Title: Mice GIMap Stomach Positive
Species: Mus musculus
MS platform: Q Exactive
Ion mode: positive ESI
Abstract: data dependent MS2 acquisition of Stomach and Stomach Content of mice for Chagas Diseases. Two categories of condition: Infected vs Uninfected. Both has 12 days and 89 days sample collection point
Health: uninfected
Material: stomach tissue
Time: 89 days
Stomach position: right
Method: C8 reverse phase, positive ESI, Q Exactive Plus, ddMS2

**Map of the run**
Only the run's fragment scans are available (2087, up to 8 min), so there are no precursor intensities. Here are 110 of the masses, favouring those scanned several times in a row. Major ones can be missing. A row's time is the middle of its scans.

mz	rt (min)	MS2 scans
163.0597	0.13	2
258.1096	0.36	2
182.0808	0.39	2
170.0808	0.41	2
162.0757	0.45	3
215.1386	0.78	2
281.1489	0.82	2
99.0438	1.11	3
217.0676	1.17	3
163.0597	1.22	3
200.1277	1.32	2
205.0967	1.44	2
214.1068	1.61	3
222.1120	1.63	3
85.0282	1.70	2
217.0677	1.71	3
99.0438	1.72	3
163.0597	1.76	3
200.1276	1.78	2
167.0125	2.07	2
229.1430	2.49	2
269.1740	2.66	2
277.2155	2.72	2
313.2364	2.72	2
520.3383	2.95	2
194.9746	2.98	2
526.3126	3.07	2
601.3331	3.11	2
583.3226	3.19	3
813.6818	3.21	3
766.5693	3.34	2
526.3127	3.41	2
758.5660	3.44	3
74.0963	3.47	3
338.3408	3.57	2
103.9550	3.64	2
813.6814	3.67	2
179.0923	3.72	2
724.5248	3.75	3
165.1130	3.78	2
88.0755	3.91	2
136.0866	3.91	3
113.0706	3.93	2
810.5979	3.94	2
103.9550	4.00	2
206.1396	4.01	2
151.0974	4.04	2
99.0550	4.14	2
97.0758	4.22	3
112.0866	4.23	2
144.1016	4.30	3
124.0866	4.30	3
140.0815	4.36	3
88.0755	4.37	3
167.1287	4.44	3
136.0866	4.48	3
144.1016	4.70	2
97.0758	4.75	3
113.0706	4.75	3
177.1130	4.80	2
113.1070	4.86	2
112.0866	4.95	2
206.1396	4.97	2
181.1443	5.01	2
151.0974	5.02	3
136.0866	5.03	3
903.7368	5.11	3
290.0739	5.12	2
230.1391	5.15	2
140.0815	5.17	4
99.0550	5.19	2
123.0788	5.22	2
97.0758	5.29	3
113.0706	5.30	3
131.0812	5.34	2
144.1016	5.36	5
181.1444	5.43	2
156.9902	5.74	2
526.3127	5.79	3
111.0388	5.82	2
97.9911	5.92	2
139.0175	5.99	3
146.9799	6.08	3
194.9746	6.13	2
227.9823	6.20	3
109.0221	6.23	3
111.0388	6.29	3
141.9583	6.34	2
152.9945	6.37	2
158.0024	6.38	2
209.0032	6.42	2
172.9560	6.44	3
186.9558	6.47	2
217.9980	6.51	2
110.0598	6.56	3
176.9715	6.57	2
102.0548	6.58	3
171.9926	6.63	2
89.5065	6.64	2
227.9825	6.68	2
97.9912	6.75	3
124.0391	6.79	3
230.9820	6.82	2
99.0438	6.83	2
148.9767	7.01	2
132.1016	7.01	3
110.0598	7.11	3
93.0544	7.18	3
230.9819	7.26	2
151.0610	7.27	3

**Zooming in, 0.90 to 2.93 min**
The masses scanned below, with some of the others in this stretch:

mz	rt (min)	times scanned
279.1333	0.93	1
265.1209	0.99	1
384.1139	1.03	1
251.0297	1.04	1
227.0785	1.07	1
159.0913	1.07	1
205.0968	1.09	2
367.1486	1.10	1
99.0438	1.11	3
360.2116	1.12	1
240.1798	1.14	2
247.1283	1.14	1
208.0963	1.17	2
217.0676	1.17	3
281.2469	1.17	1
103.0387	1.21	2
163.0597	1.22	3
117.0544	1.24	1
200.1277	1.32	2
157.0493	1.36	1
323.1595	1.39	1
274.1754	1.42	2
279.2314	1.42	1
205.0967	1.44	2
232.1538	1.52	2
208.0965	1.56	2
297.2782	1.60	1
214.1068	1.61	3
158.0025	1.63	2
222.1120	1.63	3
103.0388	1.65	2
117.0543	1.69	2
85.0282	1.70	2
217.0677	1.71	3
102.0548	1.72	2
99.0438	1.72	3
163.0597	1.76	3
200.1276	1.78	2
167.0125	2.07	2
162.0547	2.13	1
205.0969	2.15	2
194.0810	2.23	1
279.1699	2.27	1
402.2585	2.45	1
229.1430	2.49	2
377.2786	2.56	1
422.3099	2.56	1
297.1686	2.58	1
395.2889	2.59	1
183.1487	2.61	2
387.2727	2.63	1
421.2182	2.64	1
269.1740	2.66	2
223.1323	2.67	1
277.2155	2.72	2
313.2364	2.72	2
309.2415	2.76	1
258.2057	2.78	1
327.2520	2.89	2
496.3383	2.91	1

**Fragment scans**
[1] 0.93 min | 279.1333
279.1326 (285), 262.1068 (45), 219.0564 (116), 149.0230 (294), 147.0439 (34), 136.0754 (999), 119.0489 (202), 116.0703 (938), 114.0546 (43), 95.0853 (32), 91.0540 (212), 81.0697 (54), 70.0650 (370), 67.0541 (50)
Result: [M+H]+ of tyrosyl-proline (C14H18N2O4); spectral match. NC(Cc1ccc(O)cc1)C(=O)N1CCCC1C(=O)O. Compound class: Organic acids and derivatives > Carboxylic acids and derivatives.
Fragment ions:
- 70.0650 C4H8N+ pyrrolinium (proline/pyrrolidine immonium)
- 91.0540 C7H7+ benzyl/tropylium
- 114.0546 C5H8NO2+ (loss of C9H11NO2)
- 116.0703 C5H10NO2+ (loss of C9H9NO2)
- 119.0489 C8H7O+ (loss of C6H12N2O3)
- 136.0754 C8H10NO+ tyrosine immonium
- 147.0439 C9H7O2+ (loss of C5H12N2O2)
- 262.1068 C14H16NO4+ (loss of NH3)
- 279.1326 C14H19N2O4+ (precursor)

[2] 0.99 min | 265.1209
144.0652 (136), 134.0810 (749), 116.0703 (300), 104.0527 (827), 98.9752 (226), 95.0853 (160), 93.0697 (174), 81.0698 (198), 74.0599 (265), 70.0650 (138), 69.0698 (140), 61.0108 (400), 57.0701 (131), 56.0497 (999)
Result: C10H21N2O4S+; most likely C10H20N2O4S as [M+H]+. No structure assigned. Confidence 0.98. Class: Carboxylic acids and derivatives.
Chance of each structure for C10H20N2O4S [M+H]+:
- 0.16 COC(=O)C(NC(=O)C(N)CCSC)C(C)O (in silico)
- 0.84 something else
Fragment ions:
- 56.0497 C3H6N+
- 57.0701 C4H9+
- 61.0108 C2H5S+
- 69.0698 C5H9+ (loss of C5H12N2O4S)
- 70.0650 C4H8N+ (loss of C6H13NO4S)
- 74.0599 C3H8NO+ (loss of C7H13NO3S)
- 81.0698 C6H9+ (loss of C4H12N2O4S)
- 93.0697 C7H9+
- 95.0853 C7H11+ (loss of C3H10N2O4S)
- 98.9752 H3O4S+ (loss of C10H18N2)
- 104.0527 C4H10NS+ (loss of C6H11NO4)
- 116.0703 C5H10NO2+ (loss of C5H11NO2S)
- 134.0810 C5H12NO3+ (loss of C5H9NOS)
- 144.0652 C6H10NO3+ (loss of C4H11NOS)

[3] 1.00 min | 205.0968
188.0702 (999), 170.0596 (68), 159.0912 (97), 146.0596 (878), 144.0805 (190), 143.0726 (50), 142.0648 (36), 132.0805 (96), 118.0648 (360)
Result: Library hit: Tryptophan; C11H12N2O2; [M+H]+; OC(=O)C(N)Cc1c[nH]c2ccccc12. (Indoles and derivatives).
Fragment ions:
- 118.0648 C8H8N+ (loss of C3H5NO2)
- 132.0805 C9H10N+ (loss of C2H3NO2)
- 142.0648 C10H8N+ (loss of CH5NO2)
- 144.0805 C10H10N+ (loss of CH3NO2)
- 146.0596 C9H8NO+ (loss of C2H5NO)
- 159.0912 C10H11N2+ tryptophan immonium
- 170.0596 C11H8NO+ (loss of H2O + NH3)
- 188.0702 C11H10NO2+ (loss of NH3)

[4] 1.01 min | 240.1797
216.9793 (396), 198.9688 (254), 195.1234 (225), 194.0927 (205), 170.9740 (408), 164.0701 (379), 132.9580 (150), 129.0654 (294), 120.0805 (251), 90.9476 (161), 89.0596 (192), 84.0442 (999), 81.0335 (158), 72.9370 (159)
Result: Tentative composition C10H26NO5+. This spectrum alone may not be enough to confirm it. Much of the strong signal is not assigned to this ion.

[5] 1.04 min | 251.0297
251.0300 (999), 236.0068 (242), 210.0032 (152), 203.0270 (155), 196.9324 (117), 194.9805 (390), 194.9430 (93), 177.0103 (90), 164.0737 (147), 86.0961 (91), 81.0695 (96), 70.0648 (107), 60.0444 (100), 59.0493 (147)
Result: Losses from the precursor: CH4S to 203.0270. Tentative formulas, best first: C11H11N2OS2+ 0.68. The first would be C11H10N2OS2 as [M+H]+. Assuming C11H11N2OS2+: assigned product ions: 210.0032 C9H8NOS2+, 203.0270 C10H7N2OS+, 60.0444 C2H6NO+, 59.0493 C3H7O+.

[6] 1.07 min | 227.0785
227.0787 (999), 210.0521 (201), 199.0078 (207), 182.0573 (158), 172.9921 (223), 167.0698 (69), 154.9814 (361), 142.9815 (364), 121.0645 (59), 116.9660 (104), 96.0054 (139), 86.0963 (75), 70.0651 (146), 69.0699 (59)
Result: Elutes with scan 3, and the two masses fit one molecule, C11H12N2O2, as [M+H]+ there and [M+Na]+ here. From this scan alone: Tentative composition C8H16KN2O3+. Another ion of the same compound would help confirm this.

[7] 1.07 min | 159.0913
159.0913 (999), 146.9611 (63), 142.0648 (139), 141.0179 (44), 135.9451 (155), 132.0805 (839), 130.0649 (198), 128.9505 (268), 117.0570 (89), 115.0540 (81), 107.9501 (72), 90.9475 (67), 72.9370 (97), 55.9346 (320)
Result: Composition C10H11N2+; not identified further. Confidence 1.00.
Chance of each structure for C10H12N2O [M+H-H2O]+:
- 0.11 2-amino-1-(1H-indol-3-yl)ethanol, NCC(O)c1c[nH]c2ccccc12
- 0.89 something else
Fragment ions:
- 115.0540 C9H7+ (loss of CH4N2)
- 117.0570 C8H7N+•
- 130.0649 C9H8N+ (loss of CH3N)
- 132.0805 C9H10N+ (loss of HCN)
- 142.0648 C10H8N+ (loss of NH3)
- 159.0913 C10H11N2+ (precursor)

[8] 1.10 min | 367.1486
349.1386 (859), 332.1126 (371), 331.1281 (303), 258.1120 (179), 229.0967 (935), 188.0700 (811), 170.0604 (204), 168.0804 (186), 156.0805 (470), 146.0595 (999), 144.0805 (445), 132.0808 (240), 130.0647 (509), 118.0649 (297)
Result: [M+H]+ of C17H22N2O7. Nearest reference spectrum 1-beta-D-Glucopyranosyl-L-tryptophan, OC1C(O)C(CO)OC(n2cc(CC(N)C(=O)O)c3ccccc32)C1O; the fit is partial, so an isomer is as likely. Belongs to Nucleosides, nucleotides, and analogues > Nucleoside and nucleotide analogues.
Fragment ions:
- 118.0649 C8H8N+
- 130.0647 C9H8N+
- 132.0808 C9H10N+
- 144.0805 C10H10N+
- 146.0595 C9H8NO+
- 156.0805 C11H10N+
- 168.0804 C12H10N+ (loss of C5H13NO7)
- 170.0604 C11H8NO+ (loss of C6H15NO6)
- 188.0700 C11H10NO2+ (loss of C6H13NO5)
- 229.0967 C13H13N2O2+ (loss of C4H10O5)
- 258.1120 C15H16NO3+ (loss of C2H7NO4)
- 332.1126 C17H18NO6+ (loss of H2O + NH3)

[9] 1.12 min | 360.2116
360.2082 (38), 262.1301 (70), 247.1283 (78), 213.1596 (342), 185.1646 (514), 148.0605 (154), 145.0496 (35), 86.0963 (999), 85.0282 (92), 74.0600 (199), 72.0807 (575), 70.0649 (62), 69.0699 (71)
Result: C16H30N3O6+; most likely C16H29N3O6 as [M+H]+. No structure assigned. Confidence 0.97. Class: Polypeptides.
Chance of each structure for C16H29N3O6 [M+H]+:
- 0.48 Ile-Val-Glu, CCC(C)C(N)C(=O)NC(C(=O)NC(CCC(=O)O)C(=O)O)C(C)C
- 0.06 Leu-Val-Glu, CC(C)CC(N)C(=O)NC(C(=O)NC(CCC(=O)O)C(=O)O)C(C)C
- 0.04 Val-Ile-Glu, CCC(C)C(NC(=O)C(N)C(C)C)C(=O)NC(CCC(=O)O)C(=O)O
- 0.42 something else
Fragment ions:
- 69.0699 C5H9+
- 70.0649 C4H8N+
- 72.0807 C4H10N+
- 74.0600 C3H8NO+
- 85.0282 C4H5O2+
- 86.0963 C5H12N+
- 148.0605 C5H10NO4+
- 185.1646 C10H21N2O+ (loss of C6H9NO5)
- 213.1596 C11H21N2O2+ (loss of C5H9NO4)
- 247.1283 C10H19N2O5+ (loss of C6H11NO)
- 360.2082 C16H30N3O6+ (precursor)

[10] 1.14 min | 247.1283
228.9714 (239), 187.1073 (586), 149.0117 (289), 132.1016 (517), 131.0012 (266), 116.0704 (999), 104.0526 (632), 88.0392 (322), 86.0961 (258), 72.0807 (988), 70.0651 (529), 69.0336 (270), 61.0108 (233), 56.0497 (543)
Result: Tentative composition C10H19N2O5+. Confidence 0.54.
Chance of each structure for C10H18N2O5 [M+H]+:
- 0.16 COC(=O)C(NC(=O)C(N)CC(=O)O)C(C)C
- 0.04 gamma-glutamylvaline, CC(C)C(NC(=O)CCC(N)C(=O)O)C(=O)O
- 0.03 Asp-Ile, CCC(C)C(NC(=O)C(N)CC(=O)O)C(=O)O
- 0.77 something else
Fragment ions:
- 56.0497 C3H6N+ (loss of C7H13NO5)
- 69.0336 C4H5O+ (loss of C6H14N2O4)
- 70.0651 C4H8N+ (loss of C6H11NO5)
- 72.0807 C4H10N+ (loss of C6H9NO5)
- 86.0961 C5H12N+ (loss of C5H7NO5)
- 88.0392 C3H6NO2+ (loss of C7H13NO3)
- 116.0704 C5H10NO2+ (loss of C5H9NO3)
- 132.1016 C6H14NO2+ (loss of C4H5NO3)
- 187.1073 C8H15N2O3+ (loss of C2H4O2)

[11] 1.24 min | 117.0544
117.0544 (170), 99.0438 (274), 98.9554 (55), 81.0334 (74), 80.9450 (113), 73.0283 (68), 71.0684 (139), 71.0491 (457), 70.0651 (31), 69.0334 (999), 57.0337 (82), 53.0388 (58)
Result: Composition C5H9O3+; not identified further. Confidence 1.00.
Fragment ions:
- 53.0388 C4H5+ (loss of CH2O2 + H2O)
- 57.0337 C3H5O+ (loss of C2H4O2)
- 69.0334 C4H5O+ (loss of CH4O2)
- 71.0491 C4H7O+ (loss of CH2O2)
- 73.0283 C3H5O2+ (loss of C2H4O)
- 81.0334 C5H5O+ (loss of 2 H2O)
- 99.0438 C5H7O2+ (loss of H2O)
- 117.0544 C5H9O3+ (precursor)

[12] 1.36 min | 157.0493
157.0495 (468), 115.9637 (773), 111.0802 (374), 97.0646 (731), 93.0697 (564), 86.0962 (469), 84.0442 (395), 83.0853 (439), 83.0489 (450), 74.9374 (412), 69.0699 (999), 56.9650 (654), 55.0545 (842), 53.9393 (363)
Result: Losses from the precursor: C2H2O3 to 83.0489. By mass alone: 97.0646 C6H9O+, 84.0442 C4H6NO+, 83.0489 C5H7O+, 69.0699 C5H9+, 55.0545 C4H7+. Possible markers: 84.0442 (glutamate or glutamine fragment).

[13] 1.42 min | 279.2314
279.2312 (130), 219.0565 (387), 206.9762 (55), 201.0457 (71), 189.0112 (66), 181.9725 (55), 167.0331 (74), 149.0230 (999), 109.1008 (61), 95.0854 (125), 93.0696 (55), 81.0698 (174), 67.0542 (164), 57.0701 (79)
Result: Composition C18H31O2+; not identified further.

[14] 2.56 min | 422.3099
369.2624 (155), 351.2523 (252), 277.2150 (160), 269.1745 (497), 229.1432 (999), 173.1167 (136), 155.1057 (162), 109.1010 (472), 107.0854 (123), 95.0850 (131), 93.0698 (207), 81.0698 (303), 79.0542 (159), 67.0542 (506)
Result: Likely the lipid MG 18:1;O3 (C21H40O7, [M+NH4]+). Confidence 0.72.
Fragment ions:
- 67.0542 C5H7+
- 79.0542 C6H7+
- 81.0698 C6H9+
- 93.0698 C7H9+
- 95.0850 C7H11+
- 107.0854 C8H11+
- 109.1010 C8H13+
- 155.1057 C9H15O2+
- 173.1167 C9H17O3+
- 229.1432 C12H21O4+
- 277.2150 C18H29O2+
- 351.2523 C21H35O4+
- 369.2624 C21H37O5+ (loss of 2 H2O + NH3)

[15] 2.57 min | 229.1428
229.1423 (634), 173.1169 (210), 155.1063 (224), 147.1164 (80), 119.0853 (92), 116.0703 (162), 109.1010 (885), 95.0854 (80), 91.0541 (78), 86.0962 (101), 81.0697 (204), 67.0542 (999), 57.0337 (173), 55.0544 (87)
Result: Formula only (level 4): ion C12H21O4+; adduct uncertain.
Fragment ions:
- 55.0544 C4H7+ (loss of C8H14O4)
- 57.0337 C3H5O+ (loss of C9H16O3)
- 67.0542 C5H7+ (loss of C7H14O4)
- 81.0697 C6H9+ (loss of C6H12O4)
- 91.0541 C7H7+
- 95.0854 C7H11+ (loss of C5H10O4)
- 109.1010 C8H13+ (loss of C4H8O4)
- 119.0853 C9H11+
- 147.1164 C11H15+
- 155.1063 C9H15O2+ (loss of C3H6O2)
- 173.1169 C9H17O3+ (loss of C3H4O)
- 229.1423 C12H21O4+ (precursor)

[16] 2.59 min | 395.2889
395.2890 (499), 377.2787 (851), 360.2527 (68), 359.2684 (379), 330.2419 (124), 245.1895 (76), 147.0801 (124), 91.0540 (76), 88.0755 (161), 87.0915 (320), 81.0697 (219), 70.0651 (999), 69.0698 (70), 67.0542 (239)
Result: C22H39N2O4+; most likely C22H38N2O4 as [M+H]+. No structure assigned. Confidence 0.82.
Fragment ions:
- 67.0542 C5H7+
- 69.0698 C5H9+
- 70.0651 C4H8N+
- 81.0697 C6H9+
- 87.0915 C4H11N2+
- 88.0755 C4H10NO+
- 91.0540 C7H7+
- 147.0801 C10H11O+
- 245.1895 C17H25O+ (loss of C5H14N2O3)
- 330.2419 C21H32NO2+
- 359.2684 C22H35N2O2+ (loss of 2 H2O)
- 360.2527 C22H34NO3+ (loss of H2O + NH3)
- 377.2787 C22H37N2O3+ (loss of H2O)
- 395.2890 C22H39N2O4+ (precursor)

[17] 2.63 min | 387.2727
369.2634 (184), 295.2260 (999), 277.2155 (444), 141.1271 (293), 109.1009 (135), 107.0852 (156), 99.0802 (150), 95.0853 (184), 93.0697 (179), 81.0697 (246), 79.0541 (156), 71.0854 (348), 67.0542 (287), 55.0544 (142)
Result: Elutes with scan 14, and the two masses fit one molecule, C21H40O7, as [M+NH4]+ there and [M+H-H2O]+ here. So this ion is probably C21H39O6+.
Fragment ions:
- 55.0544 C4H7+
- 67.0542 C5H7+
- 71.0854 C5H11+
- 79.0541 C6H7+
- 81.0697 C6H9+
- 93.0697 C7H9+
- 95.0853 C7H11+
- 99.0802 C6H11O+
- 107.0852 C8H11+
- 109.1009 C8H13+
- 141.1271 C9H17O+
- 277.2155 C18H29O2+
- 295.2260 C18H31O3+ (loss of C3H8O3)
- 369.2634 C21H37O5+ (loss of H2O)

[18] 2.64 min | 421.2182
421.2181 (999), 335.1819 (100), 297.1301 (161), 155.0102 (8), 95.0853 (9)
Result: Composition C21H34NaO7+; not identified further. Confidence 0.93.
Chance of each structure for C21H34O7 [M+Na]+:
- 0.07 C=C(C)C(=O)OC(CCCCCC)(CCCCCC(=O)O)C(=O)OCC1CO1
- 0.04 C=C(C)C(=O)OC(CCCC)(CCCCCCCC(=O)O)C(=O)OCC1CO1
- 0.89 something else
Fragment ions:
- 95.0853 C7H11+
- 297.1301 C13H22NaO6+ (loss of C8H12O)
- 335.1819 C17H28NaO5+ (loss of C4H6O2)
- 421.2181 C21H34NaO7+ (precursor)

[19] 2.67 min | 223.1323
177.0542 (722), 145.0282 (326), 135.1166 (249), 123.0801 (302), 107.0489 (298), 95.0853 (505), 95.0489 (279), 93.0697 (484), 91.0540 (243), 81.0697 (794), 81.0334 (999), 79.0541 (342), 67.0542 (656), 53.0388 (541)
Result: Composition C13H19O3+; not identified further. Confidence 1.00.
Fragment ions:
- 53.0388 C4H5+ (loss of C9H14O3)
- 67.0542 C5H7+ (loss of C8H12O3)
- 79.0541 C6H7+ (loss of C7H12O3)
- 81.0334 C5H5O+ (loss of C8H14O2)
- 81.0697 C6H9+ (loss of C7H10O3)
- 91.0540 C7H7+ (loss of C6H12O3)
- 93.0697 C7H9+ (loss of C6H10O3)
- 95.0489 C6H7O+ (loss of C7H12O2)
- 95.0853 C7H11+ (loss of C6H8O3)
- 107.0489 C7H7O+ (loss of C6H12O2)
- 123.0801 C8H11O+ (loss of C5H8O2)
- 135.1166 C10H15+ (loss of C3H4O3)

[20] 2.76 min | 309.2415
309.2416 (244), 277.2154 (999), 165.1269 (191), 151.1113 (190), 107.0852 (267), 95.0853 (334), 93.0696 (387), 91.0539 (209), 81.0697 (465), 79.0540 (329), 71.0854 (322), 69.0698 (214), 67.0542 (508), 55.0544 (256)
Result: Composition C19H33O3+; not identified further. Confidence 1.00. Class: Fatty Acyls.
Fragment ions:
- 55.0544 C4H7+
- 67.0542 C5H7+
- 69.0698 C5H9+
- 71.0854 C5H11+
- 79.0540 C6H7+
- 81.0697 C6H9+
- 91.0539 C7H7+
- 93.0696 C7H9+
- 95.0853 C7H11+
- 107.0852 C8H11+
- 151.1113 C10H15O+ (loss of C9H18O2)
- 165.1269 C11H17O+ (loss of C8H16O2)
- 277.2154 C18H29O2+ (loss of CH4O)
- 309.2416 C19H33O3+ (precursor)

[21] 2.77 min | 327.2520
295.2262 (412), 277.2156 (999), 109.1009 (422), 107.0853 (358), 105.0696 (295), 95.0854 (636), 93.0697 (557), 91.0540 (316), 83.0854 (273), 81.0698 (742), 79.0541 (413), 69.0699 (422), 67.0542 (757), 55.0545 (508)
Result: C19H35O4+; most likely C19H34O4 as [M+H]+. No structure assigned. Confidence 0.81. Class: Fatty Acyls.
Fragment ions:
- 55.0545 C4H7+
- 67.0542 C5H7+
- 69.0699 C5H9+
- 79.0541 C6H7+
- 81.0698 C6H9+
- 83.0854 C6H11+
- 91.0540 C7H7+
- 93.0697 C7H9+
- 95.0854 C7H11+
- 105.0696 C8H9+
- 107.0853 C8H11+
- 109.1009 C8H13+
- 277.2156 C18H29O2+
- 295.2262 C18H31O3+ (loss of CH4O)

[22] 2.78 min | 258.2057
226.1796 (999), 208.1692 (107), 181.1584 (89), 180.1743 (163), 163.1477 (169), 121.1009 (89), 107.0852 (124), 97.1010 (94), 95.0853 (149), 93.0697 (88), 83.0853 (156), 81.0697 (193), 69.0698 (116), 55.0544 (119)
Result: Composition C14H28NO3+; not identified further. Confidence 1.00. Class: Fatty Acyls.
Fragment ions:
- 55.0544 C4H7+
- 69.0698 C5H9+ (loss of C9H19NO3)
- 81.0697 C6H9+ (loss of C8H19NO3)
- 83.0853 C6H11+ (loss of C8H17NO3)
- 93.0697 C7H9+
- 95.0853 C7H11+ (loss of C7H17NO3)
- 97.1010 C7H13+ (loss of C7H15NO3)
- 107.0852 C8H11+
- 121.1009 C9H13+
- 163.1477 C12H19+
- 180.1743 C12H22N+ (loss of C2H6O3)
- 181.1584 C12H21O+ (loss of C2H7NO2)
- 208.1692 C13H22NO+
- 226.1796 C13H24NO2+ (loss of CH4O)

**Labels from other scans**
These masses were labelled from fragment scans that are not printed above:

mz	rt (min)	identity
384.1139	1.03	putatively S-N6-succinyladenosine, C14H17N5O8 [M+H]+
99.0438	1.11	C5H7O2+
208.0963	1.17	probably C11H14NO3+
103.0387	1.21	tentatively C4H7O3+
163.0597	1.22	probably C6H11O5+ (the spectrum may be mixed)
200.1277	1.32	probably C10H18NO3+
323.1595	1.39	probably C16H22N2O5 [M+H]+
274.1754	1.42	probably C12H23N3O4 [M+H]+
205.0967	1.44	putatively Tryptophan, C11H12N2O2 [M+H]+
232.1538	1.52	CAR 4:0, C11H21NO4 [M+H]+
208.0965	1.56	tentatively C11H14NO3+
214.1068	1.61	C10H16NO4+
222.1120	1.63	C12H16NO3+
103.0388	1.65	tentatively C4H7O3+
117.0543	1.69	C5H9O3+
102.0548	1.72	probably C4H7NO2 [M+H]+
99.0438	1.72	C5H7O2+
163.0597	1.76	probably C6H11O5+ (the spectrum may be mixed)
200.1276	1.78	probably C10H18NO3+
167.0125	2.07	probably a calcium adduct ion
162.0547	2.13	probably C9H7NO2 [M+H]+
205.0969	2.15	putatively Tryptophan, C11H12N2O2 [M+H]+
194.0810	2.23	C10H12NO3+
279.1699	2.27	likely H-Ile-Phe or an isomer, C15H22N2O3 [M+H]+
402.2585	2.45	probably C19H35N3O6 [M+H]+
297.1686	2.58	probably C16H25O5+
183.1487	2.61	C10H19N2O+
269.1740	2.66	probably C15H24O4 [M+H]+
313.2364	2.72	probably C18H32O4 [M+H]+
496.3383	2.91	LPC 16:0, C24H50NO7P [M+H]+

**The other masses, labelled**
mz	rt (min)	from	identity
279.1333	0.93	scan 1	putatively tyrosyl-proline, C14H18N2O4 [M+H]+
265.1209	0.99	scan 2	probably C10H20N2O4S [M+H]+
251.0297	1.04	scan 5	unlabelled
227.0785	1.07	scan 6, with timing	tentatively C8H16KN2O3+, though it may just be [M+Na]+ of the molecule that gives 205.0968 (putatively Tryptophan)
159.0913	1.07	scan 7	C10H11N2+
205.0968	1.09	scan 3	putatively Tryptophan, C11H12N2O2 [M+H]+
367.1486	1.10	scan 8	tentatively 1-beta-D-Glucopyranosyl-L-tryptophan or an isomer, C17H22N2O7 [M+H]+
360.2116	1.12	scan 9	probably C16H29N3O6 [M+H]+
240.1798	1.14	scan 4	tentatively C10H26NO5+ (the spectrum may be mixed)
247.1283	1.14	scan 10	tentatively C10H19N2O5+
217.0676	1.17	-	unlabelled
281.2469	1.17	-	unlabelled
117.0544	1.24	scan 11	C5H9O3+
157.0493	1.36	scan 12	unlabelled
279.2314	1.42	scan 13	probably C18H31O2+
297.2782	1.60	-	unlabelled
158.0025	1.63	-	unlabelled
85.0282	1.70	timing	probably [M+H-NH3]+ of the molecule that gives 102.0548 (C4H7NO2)
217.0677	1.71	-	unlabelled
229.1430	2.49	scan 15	C12H21O4+
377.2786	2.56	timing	probably [M+H-H2O]+ of the molecule that gives 395.2889 (C22H38N2O4)
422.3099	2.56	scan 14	likely MG 18:1;O3, C21H40O7 [M+NH4]+
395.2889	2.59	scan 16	probably C22H38N2O4 [M+H]+
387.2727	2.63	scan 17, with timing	probably [M+H-H2O]+ of the molecule that gives 422.3099 (likely MG 18:1;O3)
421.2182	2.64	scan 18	C21H34NaO7+
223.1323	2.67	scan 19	C13H19O3+
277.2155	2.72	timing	probably [M+H-2H2O]+ of the molecule that gives 313.2364 (C18H32O4)
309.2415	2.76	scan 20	C19H33O3+
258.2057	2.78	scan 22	C14H28NO3+
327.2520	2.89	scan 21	probably C19H34O4 [M+H]+

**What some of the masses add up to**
- At 1.72 min, 2 masses probably come from one molecule, C4H7NO2: 102.0548 [M+H]+ and 85.0282 [M+H-NH3]+.
- At 2.56 min, 2 masses probably come from one molecule, likely MG 18:1;O3 (C21H40O7): 422.3099 [M+NH4]+ and 387.2727 [M+H-H2O]+.
- At 2.59 min, 2 masses probably come from one molecule, C22H38N2O4: 395.2889 [M+H]+ and 377.2786 [M+H-H2O]+.
- At 2.72 min, 2 masses probably come from one molecule, C18H32O4: 313.2364 [M+H]+ and 277.2155 [M+H-2H2O]+.